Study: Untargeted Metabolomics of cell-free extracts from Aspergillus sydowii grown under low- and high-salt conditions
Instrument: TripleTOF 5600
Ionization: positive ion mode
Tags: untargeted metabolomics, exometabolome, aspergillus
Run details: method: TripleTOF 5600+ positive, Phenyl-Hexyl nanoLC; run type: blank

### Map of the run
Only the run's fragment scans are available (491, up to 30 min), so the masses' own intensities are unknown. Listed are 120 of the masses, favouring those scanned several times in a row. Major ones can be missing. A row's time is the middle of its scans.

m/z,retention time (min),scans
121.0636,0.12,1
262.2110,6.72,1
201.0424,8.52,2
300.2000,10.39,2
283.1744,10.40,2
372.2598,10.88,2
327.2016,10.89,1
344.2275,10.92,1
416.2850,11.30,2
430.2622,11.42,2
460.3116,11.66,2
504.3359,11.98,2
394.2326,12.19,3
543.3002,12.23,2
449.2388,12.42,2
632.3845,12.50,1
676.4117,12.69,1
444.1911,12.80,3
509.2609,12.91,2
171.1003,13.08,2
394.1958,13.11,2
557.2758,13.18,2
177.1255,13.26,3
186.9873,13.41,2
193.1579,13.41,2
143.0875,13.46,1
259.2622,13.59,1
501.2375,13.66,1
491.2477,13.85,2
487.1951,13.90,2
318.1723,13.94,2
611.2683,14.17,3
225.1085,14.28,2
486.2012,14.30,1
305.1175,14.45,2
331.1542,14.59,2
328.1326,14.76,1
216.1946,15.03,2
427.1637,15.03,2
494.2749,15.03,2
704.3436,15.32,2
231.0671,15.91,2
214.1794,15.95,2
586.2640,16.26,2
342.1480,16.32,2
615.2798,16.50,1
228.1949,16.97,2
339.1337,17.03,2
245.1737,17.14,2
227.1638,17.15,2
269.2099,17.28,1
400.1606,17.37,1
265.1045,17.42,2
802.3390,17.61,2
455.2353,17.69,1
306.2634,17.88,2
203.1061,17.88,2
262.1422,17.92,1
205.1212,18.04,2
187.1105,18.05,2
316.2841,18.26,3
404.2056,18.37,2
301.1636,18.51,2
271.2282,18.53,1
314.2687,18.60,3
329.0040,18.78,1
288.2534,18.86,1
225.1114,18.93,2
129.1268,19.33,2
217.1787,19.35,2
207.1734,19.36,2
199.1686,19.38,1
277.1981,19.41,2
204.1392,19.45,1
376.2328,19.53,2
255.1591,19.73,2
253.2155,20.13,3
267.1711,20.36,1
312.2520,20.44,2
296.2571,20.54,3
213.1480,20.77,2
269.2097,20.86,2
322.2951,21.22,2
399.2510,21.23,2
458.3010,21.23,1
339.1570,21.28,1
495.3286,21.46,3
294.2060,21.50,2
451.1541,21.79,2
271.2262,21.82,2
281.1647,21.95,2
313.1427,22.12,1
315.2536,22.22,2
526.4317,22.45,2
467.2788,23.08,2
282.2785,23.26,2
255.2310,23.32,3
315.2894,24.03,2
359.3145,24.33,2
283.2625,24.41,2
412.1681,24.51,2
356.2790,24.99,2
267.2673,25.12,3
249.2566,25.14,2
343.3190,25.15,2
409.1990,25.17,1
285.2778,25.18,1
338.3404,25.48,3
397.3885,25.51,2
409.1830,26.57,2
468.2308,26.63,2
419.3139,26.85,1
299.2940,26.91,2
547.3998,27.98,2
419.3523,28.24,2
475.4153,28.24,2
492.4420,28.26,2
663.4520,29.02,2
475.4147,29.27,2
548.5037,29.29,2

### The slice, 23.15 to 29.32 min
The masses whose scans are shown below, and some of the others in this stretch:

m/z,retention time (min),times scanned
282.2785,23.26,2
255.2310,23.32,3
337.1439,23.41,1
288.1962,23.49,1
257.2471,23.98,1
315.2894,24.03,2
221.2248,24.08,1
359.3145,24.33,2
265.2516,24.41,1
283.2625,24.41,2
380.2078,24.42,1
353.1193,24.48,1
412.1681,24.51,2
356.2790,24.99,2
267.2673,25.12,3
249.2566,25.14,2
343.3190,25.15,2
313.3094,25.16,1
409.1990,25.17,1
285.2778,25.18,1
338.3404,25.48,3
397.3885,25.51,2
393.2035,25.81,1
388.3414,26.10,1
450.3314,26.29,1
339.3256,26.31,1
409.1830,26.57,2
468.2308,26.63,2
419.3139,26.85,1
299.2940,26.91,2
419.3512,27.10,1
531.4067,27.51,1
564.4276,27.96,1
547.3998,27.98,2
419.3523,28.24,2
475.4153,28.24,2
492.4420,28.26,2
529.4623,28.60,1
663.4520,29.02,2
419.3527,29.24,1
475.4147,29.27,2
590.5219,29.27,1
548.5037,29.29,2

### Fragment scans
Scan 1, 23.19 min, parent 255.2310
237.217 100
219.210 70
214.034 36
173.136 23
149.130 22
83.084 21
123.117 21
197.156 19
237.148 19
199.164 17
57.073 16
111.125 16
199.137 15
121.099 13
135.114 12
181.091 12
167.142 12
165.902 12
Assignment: Losses from the precursor: 2 H2O to 219.210. Small ions: 83.084 C6H11+.

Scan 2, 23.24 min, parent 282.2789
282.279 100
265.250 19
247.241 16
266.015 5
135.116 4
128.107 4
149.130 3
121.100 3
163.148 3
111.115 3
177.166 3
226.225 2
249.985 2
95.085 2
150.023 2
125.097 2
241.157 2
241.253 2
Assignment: Likely the lipid FA 18:1 amide (C18H35NO, [M+H]+). Confidence 0.75.
Peaks:
282.279 C18H36NO+ precursor
265.250 C18H33O+ loss of NH3
247.241 C18H31+ loss of H2O + NH3
241.253 C16H33O+ loss of C2H3N
135.116 C10H15+
128.107 C7H14NO+ loss of C11H22
125.097 C8H13O+ loss of C10H23N
121.100 C9H13+
95.085 C7H11+ loss of C11H25NO

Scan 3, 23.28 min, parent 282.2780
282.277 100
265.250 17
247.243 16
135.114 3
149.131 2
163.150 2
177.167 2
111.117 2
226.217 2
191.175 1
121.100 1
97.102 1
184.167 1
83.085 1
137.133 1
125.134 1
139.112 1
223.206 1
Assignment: Ion formula C18H36NO+; adduct and structure open. Confidence 0.98.
Peaks:
282.277 C18H36NO+ precursor
265.250 C18H33O+ loss of NH3
247.243 C18H31+ loss of H2O + NH3
226.217 C14H28NO+ loss of C4H8
223.206 C15H27O+ loss of C3H9N
149.131 C11H17+
139.112 C9H15O+ loss of C9H21N
137.133 C10H17+ loss of C8H19NO
125.134 C9H17+ loss of C9H19NO
121.100 C9H13+
111.117 C8H15+ loss of C10H21NO
97.102 C7H13+ loss of C11H23NO
83.085 C6H11+ loss of C12H25NO

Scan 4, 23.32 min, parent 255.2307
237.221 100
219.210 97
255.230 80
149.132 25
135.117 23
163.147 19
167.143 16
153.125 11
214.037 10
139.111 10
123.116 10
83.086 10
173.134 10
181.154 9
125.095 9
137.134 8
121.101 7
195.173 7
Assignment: Ion formula C16H31O2+; adduct and structure open. Confidence 1.00.
Peaks:
255.230 C16H31O2+ precursor
237.221 C16H29O+ loss of H2O
219.210 C16H27+ loss of 2 H2O
195.173 C13H23O+ loss of C3H8O
167.143 C11H19O+ loss of C5H12O
139.111 C9H15O+ loss of C7H16O
137.134 C10H17+ loss of C6H14O2
135.117 C10H15+
125.095 C8H13O+ loss of C8H18O
123.116 C9H15+ loss of C7H16O2
121.101 C9H13+
83.086 C6H11+ loss of C10H20O2

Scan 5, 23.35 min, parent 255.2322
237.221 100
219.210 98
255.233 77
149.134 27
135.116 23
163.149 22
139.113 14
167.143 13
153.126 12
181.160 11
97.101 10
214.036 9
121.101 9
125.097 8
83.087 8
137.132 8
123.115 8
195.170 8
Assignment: Ion formula C16H31O2+; adduct and structure open. Confidence 1.00.
Peaks:
255.233 C16H31O2+ precursor
237.221 C16H29O+ loss of H2O
219.210 C16H27+ loss of 2 H2O
181.160 C12H21O+ loss of C4H10O
167.143 C11H19O+ loss of C5H12O
153.126 C10H17O+ loss of C6H14O
139.113 C9H15O+ loss of C7H16O
137.132 C10H17+ loss of C6H14O2
135.116 C10H15+
125.097 C8H13O+ loss of C8H18O
121.101 C9H13+
97.101 C7H13+ loss of C9H18O2
83.087 C6H11+ loss of C10H20O2

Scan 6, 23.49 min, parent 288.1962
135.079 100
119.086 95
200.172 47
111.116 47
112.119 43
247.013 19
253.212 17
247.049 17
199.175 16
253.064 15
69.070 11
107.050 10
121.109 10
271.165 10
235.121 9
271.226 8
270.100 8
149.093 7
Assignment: Small ions: 111.116 C8H15+, 69.070 C5H9+.

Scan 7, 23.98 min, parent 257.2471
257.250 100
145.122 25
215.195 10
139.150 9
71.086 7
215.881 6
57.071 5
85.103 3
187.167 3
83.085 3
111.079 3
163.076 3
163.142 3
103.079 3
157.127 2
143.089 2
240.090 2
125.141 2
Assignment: Ion C16H33O2+, likely [M+H]+ of C16H32O2; structure open. Confidence 0.86.
Peaks:
257.250 C16H33O2+ precursor
145.122 C8H17O2+ loss of C8H16
139.150 C10H19+ loss of C6H14O2
111.079 C7H11O+
85.103 C6H13+ loss of C10H20O2
83.085 C6H11+ loss of C10H22O2
71.086 C5H11+ loss of C11H22O2
57.071 C4H9+
Candidates for C16H32O2 [M+H]+, with the chance of each:
0.33 Octyl octanoate, CCCCCCCCOC(=O)CCCCCCC
0.07 Methyl pentadecanoate, CCCCCCCCCCCCCCC(=O)OC
0.04 6-methylheptyl octanoate, CCCCCCCC(=O)OCCCCCC(C)C
0.56 other

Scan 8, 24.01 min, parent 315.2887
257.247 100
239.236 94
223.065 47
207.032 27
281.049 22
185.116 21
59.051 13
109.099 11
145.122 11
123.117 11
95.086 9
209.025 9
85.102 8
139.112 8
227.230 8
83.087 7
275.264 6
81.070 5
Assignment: Ion C19H39O3+, likely [M+H]+ of C19H38O3; structure open. Confidence 0.93.
Peaks:
257.247 C16H33O2+ loss of C3H6O
239.236 C16H31O+ loss of C3H8O2
145.122 C8H17O2+ loss of C11H22O
139.112 C9H15O+
123.117 C9H15+
95.086 C7H11+
85.102 C6H13+
83.087 C6H11+
81.070 C6H9+
59.051 C3H7O+

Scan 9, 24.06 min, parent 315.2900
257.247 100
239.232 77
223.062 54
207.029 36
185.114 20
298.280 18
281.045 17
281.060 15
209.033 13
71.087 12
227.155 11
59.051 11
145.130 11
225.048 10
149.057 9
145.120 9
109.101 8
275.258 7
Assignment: Ion C19H39O3+, likely [M+H]+ of C19H38O3; structure open. Some main peaks are unassigned, so the spectrum may be mixed.

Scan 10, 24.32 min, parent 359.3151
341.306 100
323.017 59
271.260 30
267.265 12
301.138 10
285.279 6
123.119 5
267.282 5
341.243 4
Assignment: Tentatively the lipid MG 18:0 (C21H42O4, [M+H]+). Some main peaks are unassigned, so the spectrum may be mixed.

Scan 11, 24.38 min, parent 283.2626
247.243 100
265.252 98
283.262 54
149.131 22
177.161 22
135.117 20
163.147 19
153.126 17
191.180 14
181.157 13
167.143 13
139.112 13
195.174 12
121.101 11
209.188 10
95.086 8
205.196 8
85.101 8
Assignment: Ion formula C18H35O2+; adduct and structure open. Confidence 1.00.
Peaks:
283.262 C18H35O2+ precursor
265.252 C18H33O+ loss of H2O
247.243 C18H31+ loss of 2 H2O
205.196 C15H25+
195.174 C13H23O+ loss of C5H12O
167.143 C11H19O+ loss of C7H16O
149.131 C11H17+
139.112 C9H15O+ loss of C9H20O
135.117 C10H15+
121.101 C9H13+
95.086 C7H11+ loss of C11H24O2
85.101 C6H13+ loss of C12H22O2

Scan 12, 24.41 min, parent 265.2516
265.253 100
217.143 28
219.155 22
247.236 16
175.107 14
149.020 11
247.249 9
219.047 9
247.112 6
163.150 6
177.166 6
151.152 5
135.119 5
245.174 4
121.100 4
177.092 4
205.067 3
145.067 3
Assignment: Ion formula probably C18H33O+. Another ion of the same compound would help confirm this.

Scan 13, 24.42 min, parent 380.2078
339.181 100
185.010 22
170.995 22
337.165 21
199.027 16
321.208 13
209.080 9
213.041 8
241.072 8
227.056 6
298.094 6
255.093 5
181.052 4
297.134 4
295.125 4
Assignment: Likely iron adduct ion: FeC16H38NO5+. Confidence 0.63.

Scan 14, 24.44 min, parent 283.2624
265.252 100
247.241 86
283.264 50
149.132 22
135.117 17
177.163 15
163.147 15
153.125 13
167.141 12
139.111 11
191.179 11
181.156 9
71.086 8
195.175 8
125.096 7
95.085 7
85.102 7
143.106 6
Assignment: Ion formula C18H35O2+; adduct and structure open. Confidence 1.00.
Peaks:
283.264 C18H35O2+ precursor
265.252 C18H33O+ loss of H2O
247.241 C18H31+ loss of 2 H2O
195.175 C13H23O+ loss of C5H12O
149.132 C11H17+
143.106 C8H15O2+ loss of C10H20
139.111 C9H15O+ loss of C9H20O
135.117 C10H15+
125.096 C8H13O+ loss of C10H22O
95.085 C7H11+ loss of C11H24O2
85.102 C6H13+ loss of C12H22O2
71.086 C5H11+

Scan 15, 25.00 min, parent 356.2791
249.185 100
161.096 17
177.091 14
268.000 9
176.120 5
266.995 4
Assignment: Ion formula probably C20H38NO4+. This scan alone may not settle the call. Some main peaks are unassigned, so the spectrum may be mixed.

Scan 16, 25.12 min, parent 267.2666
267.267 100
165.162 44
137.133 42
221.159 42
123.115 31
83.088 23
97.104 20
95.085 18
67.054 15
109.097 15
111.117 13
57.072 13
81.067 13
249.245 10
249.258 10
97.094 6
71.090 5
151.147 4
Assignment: Ion formula C18H35O+; adduct and structure open.

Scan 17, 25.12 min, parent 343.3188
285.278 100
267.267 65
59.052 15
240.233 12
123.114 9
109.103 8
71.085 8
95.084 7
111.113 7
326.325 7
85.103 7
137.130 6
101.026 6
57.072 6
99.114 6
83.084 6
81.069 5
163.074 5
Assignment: Ion C21H43O3+, likely [M+H]+ of C21H42O3; structure open. Confidence 0.96.
Peaks:
285.278 C18H37O2+ loss of C3H6O
267.267 C18H35O+ loss of C3H8O2
109.103 C8H13+
95.084 C7H11+
85.103 C6H13+
81.069 C6H9+
71.085 C5H11+
Candidates for C21H42O3 [M+H]+, with the chance of each:
0.10 Propylene glycol monostearate, CCCCCCCCCCCCCCCCCC(=O)OCC(C)O
0.06 1-hydroxypropan-2-yl octadecanoate, CCCCCCCCCCCCCCCCCC(=O)OC(C)CO
0.04 3-hydroxypropyl octadecanoate, CCCCCCCCCCCCCCCCCC(=O)OCCCO
0.80 other

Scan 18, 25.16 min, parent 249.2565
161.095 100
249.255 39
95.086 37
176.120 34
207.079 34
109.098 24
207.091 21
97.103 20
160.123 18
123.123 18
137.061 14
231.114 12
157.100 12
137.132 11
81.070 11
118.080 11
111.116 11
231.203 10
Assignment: Ion formula C18H33+; adduct and structure open. Another ion of the same compound would help confirm this.

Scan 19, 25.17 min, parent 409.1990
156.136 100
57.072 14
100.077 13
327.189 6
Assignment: No confident match or formula.

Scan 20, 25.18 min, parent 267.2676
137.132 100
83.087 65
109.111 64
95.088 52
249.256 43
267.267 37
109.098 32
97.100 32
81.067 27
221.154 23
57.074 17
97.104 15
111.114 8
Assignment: Losses from the precursor: H2O to 249.256. Small ions: 97.100 C7H13+, 95.088 C7H11+, 83.087 C6H11+.

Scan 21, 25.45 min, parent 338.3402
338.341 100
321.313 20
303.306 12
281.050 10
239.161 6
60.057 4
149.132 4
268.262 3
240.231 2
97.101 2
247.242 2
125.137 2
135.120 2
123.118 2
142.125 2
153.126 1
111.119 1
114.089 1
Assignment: Tentatively the lipid FA 22:1 amide (C22H43NO, [M+H]+). Confidence 0.63.
Peaks:
338.341 C22H44NO+ precursor
321.313 C22H41O+ loss of NH3
303.306 C22H39+ loss of H2O + NH3
268.262 C17H34NO+ loss of C5H10
240.231 C15H30NO+ loss of C7H14
149.132 C11H17+
123.118 C9H15+
97.101 C7H13+

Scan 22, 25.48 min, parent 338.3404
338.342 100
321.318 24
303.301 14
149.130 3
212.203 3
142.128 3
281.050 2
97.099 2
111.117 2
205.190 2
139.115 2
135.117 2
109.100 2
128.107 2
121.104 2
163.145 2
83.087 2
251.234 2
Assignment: Tentatively the lipid FA 22:1 amide (C22H43NO, [M+H]+). Confidence 0.58.
Peaks:
338.342 C22H44NO+ precursor
321.318 C22H41O+ loss of NH3
212.203 C13H26NO+ loss of C9H18
135.117 C10H15+
128.107 C7H14NO+
111.117 C8H15+
109.100 C8H13+
83.087 C6H11+

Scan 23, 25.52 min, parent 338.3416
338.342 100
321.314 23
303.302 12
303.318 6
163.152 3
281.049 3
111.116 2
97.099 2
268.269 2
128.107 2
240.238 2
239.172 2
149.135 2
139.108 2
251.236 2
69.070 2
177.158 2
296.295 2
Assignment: Ion formula C22H44NO+; adduct and structure open. Confidence 0.95.
Peaks:
338.342 C22H44NO+ precursor
321.314 C22H41O+ loss of NH3
303.302 C22H39+ loss of H2O + NH3
296.295 C19H38NO+ loss of C3H6
251.236 C17H31O+ loss of C5H13N
128.107 C7H14NO+
111.116 C8H15+
69.070 C5H9+

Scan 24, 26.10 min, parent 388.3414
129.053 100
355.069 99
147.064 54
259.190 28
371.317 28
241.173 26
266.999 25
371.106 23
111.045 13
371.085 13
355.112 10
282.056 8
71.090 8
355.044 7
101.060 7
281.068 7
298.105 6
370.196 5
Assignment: [M+NH4]+ of C22H42O4; best candidate, uncertain: Di(2-ethylhexyl) adipate, CCCCC(CC)COC(=O)CCCCC(=O)OCC(CC)CCCC. Confidence 0.58.
Peaks:
371.317 C22H43O4+ loss of NH3
259.190 C14H27O4+ loss of C8H19N
147.064 C6H11O4+
129.053 C6H9O3+
111.045 C6H7O2+
101.060 C5H9O2+
Candidates for C22H42O4 [M+NH4]+, with the chance of each:
0.58 Di(2-ethylhexyl) adipate, CCCCC(CC)COC(=O)CCCCC(=O)OCC(CC)CCCC
0.10 Dioctyl adipate, CCCCCCCCOC(=O)CCCCC(=O)OCCCCCCCC
0.32 other

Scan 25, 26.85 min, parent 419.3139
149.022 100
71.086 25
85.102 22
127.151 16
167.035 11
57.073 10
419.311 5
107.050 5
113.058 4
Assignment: Likely Diisononyl phthalate, CC(C)CCCCCCOC(=O)c1ccccc1C(=O)OCCCCCCC(C)C or a close isomer (C26H42O4, [M+H]+). Confidence 0.75.
Peaks:
167.035 C8H7O4+
149.022 C8H5O3+
113.058 C6H9O2+
107.050 C7H7O+
85.102 C6H13+
71.086 C5H11+

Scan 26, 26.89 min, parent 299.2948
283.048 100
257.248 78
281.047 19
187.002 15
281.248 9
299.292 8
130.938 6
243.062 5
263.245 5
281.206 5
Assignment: Ion formula C19H39O2+; adduct and structure open. Some main peaks are unassigned, so the spectrum may be mixed.

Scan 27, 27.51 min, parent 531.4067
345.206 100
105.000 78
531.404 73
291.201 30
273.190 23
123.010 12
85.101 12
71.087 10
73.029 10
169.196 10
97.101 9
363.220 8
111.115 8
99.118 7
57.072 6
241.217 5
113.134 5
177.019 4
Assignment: [M+H]+ of C30H58O5S; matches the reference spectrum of CCCCCCCCCCCCOC(=O)CCSCCC(=O)OCCCCCCC(O)CCCCC. Chain isomers are possible.
Peaks:
531.404 C30H59O5S+ precursor
363.220 C18H35O5S+ loss of C12H24
291.201 C15H31O3S+
273.190 C15H29O2S+
241.217 C15H29O2+
169.196 C12H25+
113.134 C8H17+
111.115 C8H15+
105.000 C3H5O2S+
99.118 C7H15+
97.101 C7H13+
85.101 C6H13+
73.029 C3H5O2+
71.087 C5H11+

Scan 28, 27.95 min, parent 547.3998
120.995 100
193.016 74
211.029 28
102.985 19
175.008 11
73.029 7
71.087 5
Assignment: Ion formula C30H59O6S+; adduct and structure open. Another ion of the same compound would help confirm this. Confidence 0.93.
Peaks:
211.029 C6H11O6S+
193.016 C6H9O5S+
175.008 C6H7O4S+
120.995 C3H5O3S+
102.985 C3H3O2S+
73.029 C3H5O2+
71.087 C5H11+

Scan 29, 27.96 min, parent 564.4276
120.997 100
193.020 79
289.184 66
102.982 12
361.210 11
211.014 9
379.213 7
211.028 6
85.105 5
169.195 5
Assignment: Ion C30H62NO6S+, likely [M+NH4]+ of C30H58O6S; structure open. Confidence 0.96.
Peaks:
379.213 C18H35O6S+ loss of C12H27N
211.028 C6H11O6S+
169.195 C12H25+
120.997 C3H5O3S+
Candidates for C30H58O6S [M+NH4]+, with the chance of each:
0.50 Propanoic acid, 3,3'-sulfonylbis-, didodecyl ester, CCCCCCCCCCCCOC(=O)CCS(=O)(=O)CCC(=O)OCCCCCCCCCCCC
0.04 CC(C)CCCCCCCCCOC(=O)CCS(=O)(=O)CCC(=O)OCCCCCCCCCC(C)C (in silico)
0.46 other

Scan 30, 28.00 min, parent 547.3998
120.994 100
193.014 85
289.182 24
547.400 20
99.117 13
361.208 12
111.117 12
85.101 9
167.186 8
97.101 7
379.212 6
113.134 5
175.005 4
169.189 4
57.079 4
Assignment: Elutes with scan 29, and together they fit one molecule, C30H58O6S, as [M+NH4]+ there and [M+H]+ here. So this ion is probably C30H59O6S+.
Peaks:
547.400 C30H59O6S+ precursor
379.212 C18H35O6S+ loss of C12H24
361.208 C18H33O5S+ loss of C12H26O
113.134 C8H17+
111.117 C8H15+
99.117 C7H15+
97.101 C7H13+
85.101 C6H13+

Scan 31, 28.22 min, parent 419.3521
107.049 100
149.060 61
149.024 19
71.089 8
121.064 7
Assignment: Ion C27H47O3+, likely [M+H]+ of C27H46O3; structure open. Confidence 0.97. Class: Fatty Acyls.
Peaks:
149.060 C9H9O2+
121.064 C8H9O+
107.049 C7H7O+
Candidates for C27H46O3 [M+H]+, with the chance of each:
0.29 octadecyl 3-(4-hydroxyphenyl)propanoate, CCCCCCCCCCCCCCCCCCOC(=O)CCc1ccc(O)cc1
0.71 other

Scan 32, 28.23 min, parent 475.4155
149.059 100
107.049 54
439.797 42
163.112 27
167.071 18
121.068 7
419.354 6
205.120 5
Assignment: [M+H]+ of C31H54O3; a weak lead is octadecyl 3-(3-tert-butyl-4-hydroxyphenyl)propanoate, CCCCCCCCCCCCCCCCCCOC(=O)CCc1ccc(O)c(C(C)(C)C)c1 or something close to it. Confidence 0.52. Class: Fatty Acyls.
Peaks:
419.354 C27H47O3+ loss of C4H8
205.120 C13H17O2+
167.071 C9H11O3+
163.112 C11H15O+
149.059 C9H9O2+
107.049 C7H7O+
Candidates for C31H54O3 [M+H]+, with the chance of each:
0.42 octadecyl 3-(3-tert-butyl-4-hydroxyphenyl)propanoate, CCCCCCCCCCCCCCCCCCOC(=O)CCc1ccc(O)c(C(C)(C)C)c1
0.04 tetradecyl 3-(3,5-ditert-butyl-4-hydroxyphenyl)propanoate, CCCCCCCCCCCCCCOC(=O)CCc1cc(C(C)(C)C)c(O)c(C(C)(C)C)c1
0.54 other

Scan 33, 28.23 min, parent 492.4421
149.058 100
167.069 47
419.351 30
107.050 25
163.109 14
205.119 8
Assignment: Elutes with scan 32, and together they fit one molecule, C31H54O3, as [M+H]+ there and [M+NH4]+ here. [M+NH4]+ of C31H54O3; a weak lead is octadecyl 3-(3-tert-butyl-4-hydroxyphenyl)propanoate, CCCCCCCCCCCCCCCCCCOC(=O)CCc1ccc(O)c(C(C)(C)C)c1 or something close to it. Confidence 0.69. Class: Fatty Acyls.
Peaks:
419.351 C27H47O3+ loss of C4H11N
167.069 C9H11O3+
149.058 C9H9O2+
107.050 C7H7O+

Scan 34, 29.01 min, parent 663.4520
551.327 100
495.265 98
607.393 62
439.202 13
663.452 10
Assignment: [M+H]+ of Tris(2,4-di-tert-butylphenyl)phosphate (C42H63O4P); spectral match. CC(C)(C)c1ccc(OP(=O)(Oc2ccc(C(C)(C)C)cc2C(C)(C)C)Oc2ccc(C(C)(C)C)cc2C(C)(C)C)c(C(C)(C)C)c1.
Peaks:
663.452 C42H64O4P+ precursor
607.393 C38H56O4P+ loss of C4H8
551.327 C34H48O4P+ loss of C8H16
495.265 C30H40O4P+ loss of C12H24
439.202 C26H32O4P+

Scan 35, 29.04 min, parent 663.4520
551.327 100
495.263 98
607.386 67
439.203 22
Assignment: Level 2: Tris(2,4-di-tert-butylphenyl)phosphate | C42H63O4P | [M+H]+ | c1(OP(=O)(Oc2ccc(C(C)(C)C)cc2C(C)(C)C)Oc2ccc(C(C)(C)C)cc2C(C)(C)C)ccc(C(C)(C)C)cc1C(C)(C)C Regioisomers cannot be ruled out by MS2.
Peaks:
607.386 C38H56O4P+ loss of C4H8
551.327 C34H48O4P+ loss of C8H16
495.263 C30H40O4P+ loss of C12H24
439.203 C26H32O4P+

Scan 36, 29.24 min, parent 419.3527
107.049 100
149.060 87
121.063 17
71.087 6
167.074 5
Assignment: [M+H]+ of C27H46O3; a weak lead is octadecyl 3-(4-hydroxyphenyl)propanoate, CCCCCCCCCCCCCCCCCCOC(=O)CCc1ccc(O)cc1 or something close to it. Confidence 0.52.
Peaks:
149.060 C9H9O2+
121.063 C8H9O+
107.049 C7H7O+
71.087 C5H11+
Candidates for C27H46O3 [M+H]+, with the chance of each:
0.42 octadecyl 3-(4-hydroxyphenyl)propanoate, CCCCCCCCCCCCCCCCCCOC(=O)CCc1ccc(O)cc1
0.58 other

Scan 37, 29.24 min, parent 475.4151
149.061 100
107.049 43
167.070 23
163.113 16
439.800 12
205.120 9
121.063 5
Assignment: [M+H]+ of C31H54O3; a weak lead is octadecyl 3-(3-tert-butyl-4-hydroxyphenyl)propanoate, CCCCCCCCCCCCCCCCCCOC(=O)CCc1ccc(O)c(C(C)(C)C)c1 or something close to it. Confidence 0.52.
Peaks:
205.120 C13H17O2+
167.070 C9H11O3+
163.113 C11H15O+
149.061 C9H9O2+
121.063 C8H9O+
107.049 C7H7O+
Candidates for C31H54O3 [M+H]+, with the chance of each:
0.41 octadecyl 3-(3-tert-butyl-4-hydroxyphenyl)propanoate, CCCCCCCCCCCCCCCCCCOC(=O)CCc1ccc(O)c(C(C)(C)C)c1
0.04 tetradecyl 3-(3,5-ditert-butyl-4-hydroxyphenyl)propanoate, CCCCCCCCCCCCCCOC(=O)CCc1cc(C(C)(C)C)c(O)c(C(C)(C)C)c1
0.55 other

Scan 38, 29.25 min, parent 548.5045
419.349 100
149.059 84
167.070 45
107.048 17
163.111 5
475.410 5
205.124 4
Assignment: Likely Irganox 1076, CCCCCCCCCCCCCCCCCCOC(=O)CCc1cc(C(C)(C)C)c(O)c(C(C)(C)C)c1 or a close isomer (C35H62O3, [M+NH4]+). Confidence 0.72.
Peaks:
475.410 C31H55O3+ loss of C4H11N
419.349 C27H47O3+ loss of C8H19N
205.124 C13H17O2+
167.070 C9H11O3+
163.111 C11H15O+
149.059 C9H9O2+
107.048 C7H7O+

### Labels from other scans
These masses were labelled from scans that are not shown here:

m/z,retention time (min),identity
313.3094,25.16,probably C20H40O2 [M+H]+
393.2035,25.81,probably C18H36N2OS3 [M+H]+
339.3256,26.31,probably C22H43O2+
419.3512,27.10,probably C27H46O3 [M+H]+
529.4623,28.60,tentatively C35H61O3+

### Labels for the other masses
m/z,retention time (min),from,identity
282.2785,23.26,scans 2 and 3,"likely FA 18:1 amide, C18H35NO [M+H]+, usually a lab contaminant"
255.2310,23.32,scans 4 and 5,C16H31O2+
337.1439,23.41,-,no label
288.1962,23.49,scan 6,no label
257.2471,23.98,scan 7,probably C16H32O2 [M+H]+
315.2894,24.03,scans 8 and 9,probably C19H38O3 [M+H]+
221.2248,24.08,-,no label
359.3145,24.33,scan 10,"tentatively MG 18:0, C21H42O4 [M+H]+ (the spectrum may be mixed)"
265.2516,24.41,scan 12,tentatively C18H33O+
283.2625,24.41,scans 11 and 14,C18H35O2+
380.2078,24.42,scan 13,probably an iron adduct ion
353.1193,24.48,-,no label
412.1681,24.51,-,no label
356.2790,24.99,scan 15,tentatively C20H38NO4+ (the spectrum may be mixed)
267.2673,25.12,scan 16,probably C18H35O+
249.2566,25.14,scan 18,probably C18H33+
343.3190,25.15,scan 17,probably C21H42O3 [M+H]+
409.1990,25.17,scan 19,no label
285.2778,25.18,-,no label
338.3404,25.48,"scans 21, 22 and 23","tentatively FA 22:1 amide, C22H43NO [M+H]+, usually a lab contaminant"
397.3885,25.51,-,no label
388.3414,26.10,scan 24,"tentatively Di(2-ethylhexyl) adipate, C22H42O4 [M+NH4]+, usually a lab contaminant"
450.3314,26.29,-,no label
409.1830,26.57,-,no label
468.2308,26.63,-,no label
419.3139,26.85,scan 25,"likely Diisononyl phthalate or an isomer, C26H42O4 [M+H]+, usually a lab contaminant"
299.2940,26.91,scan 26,probably C19H39O2+ (the spectrum may be mixed)
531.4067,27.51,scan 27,"putatively CCCCCCCCCCCCOC(=O)CCSCCC(=O)OCCCCCCC(O)CCCCC or an isomer, C30H58O5S [M+H]+, usually a lab contaminant"
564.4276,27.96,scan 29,probably C30H58O6S [M+NH4]+
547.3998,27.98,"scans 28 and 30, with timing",probably [M+H]+ of the molecule that gives 564.4276 (C30H58O6S)
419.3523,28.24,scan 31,probably C27H46O3 [M+H]+
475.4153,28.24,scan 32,"tentatively octadecyl 3-(3-tert-butyl-4-hydroxyphenyl)propanoate or an isomer, C31H54O3 [M+H]+, usually a lab contaminant"
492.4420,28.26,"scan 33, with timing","probably [M+NH4]+ of the molecule that gives 475.4153 (C31H54O3), usually a lab contaminant"
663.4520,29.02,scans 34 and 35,"putatively Tris(2,4-di-tert-butylphenyl)phosphate, C42H63O4P [M+H]+, usually a lab contaminant"
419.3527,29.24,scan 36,"tentatively octadecyl 3-(4-hydroxyphenyl)propanoate or an isomer, C27H46O3 [M+H]+, usually a lab contaminant"
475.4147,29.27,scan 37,"tentatively octadecyl 3-(3-tert-butyl-4-hydroxyphenyl)propanoate or an isomer, C31H54O3 [M+H]+, usually a lab contaminant"
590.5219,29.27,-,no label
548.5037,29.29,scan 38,"likely Irganox 1076 or an isomer, C35H62O3 [M+NH4]+, usually a lab contaminant"

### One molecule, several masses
- At 27.96 min, 2 masses probably come from one molecule, C30H58O6S: 564.4276 [M+NH4]+ and 547.3998 [M+H]+.
- At 28.24 min, 2 masses probably come from one molecule, tentatively octadecyl 3-(3-tert-butyl-4-hydroxyphenyl)propanoate or an isomer (C31H54O3), usually a lab contaminant: 475.4153 [M+H]+ and 492.4420 [M+NH4]+.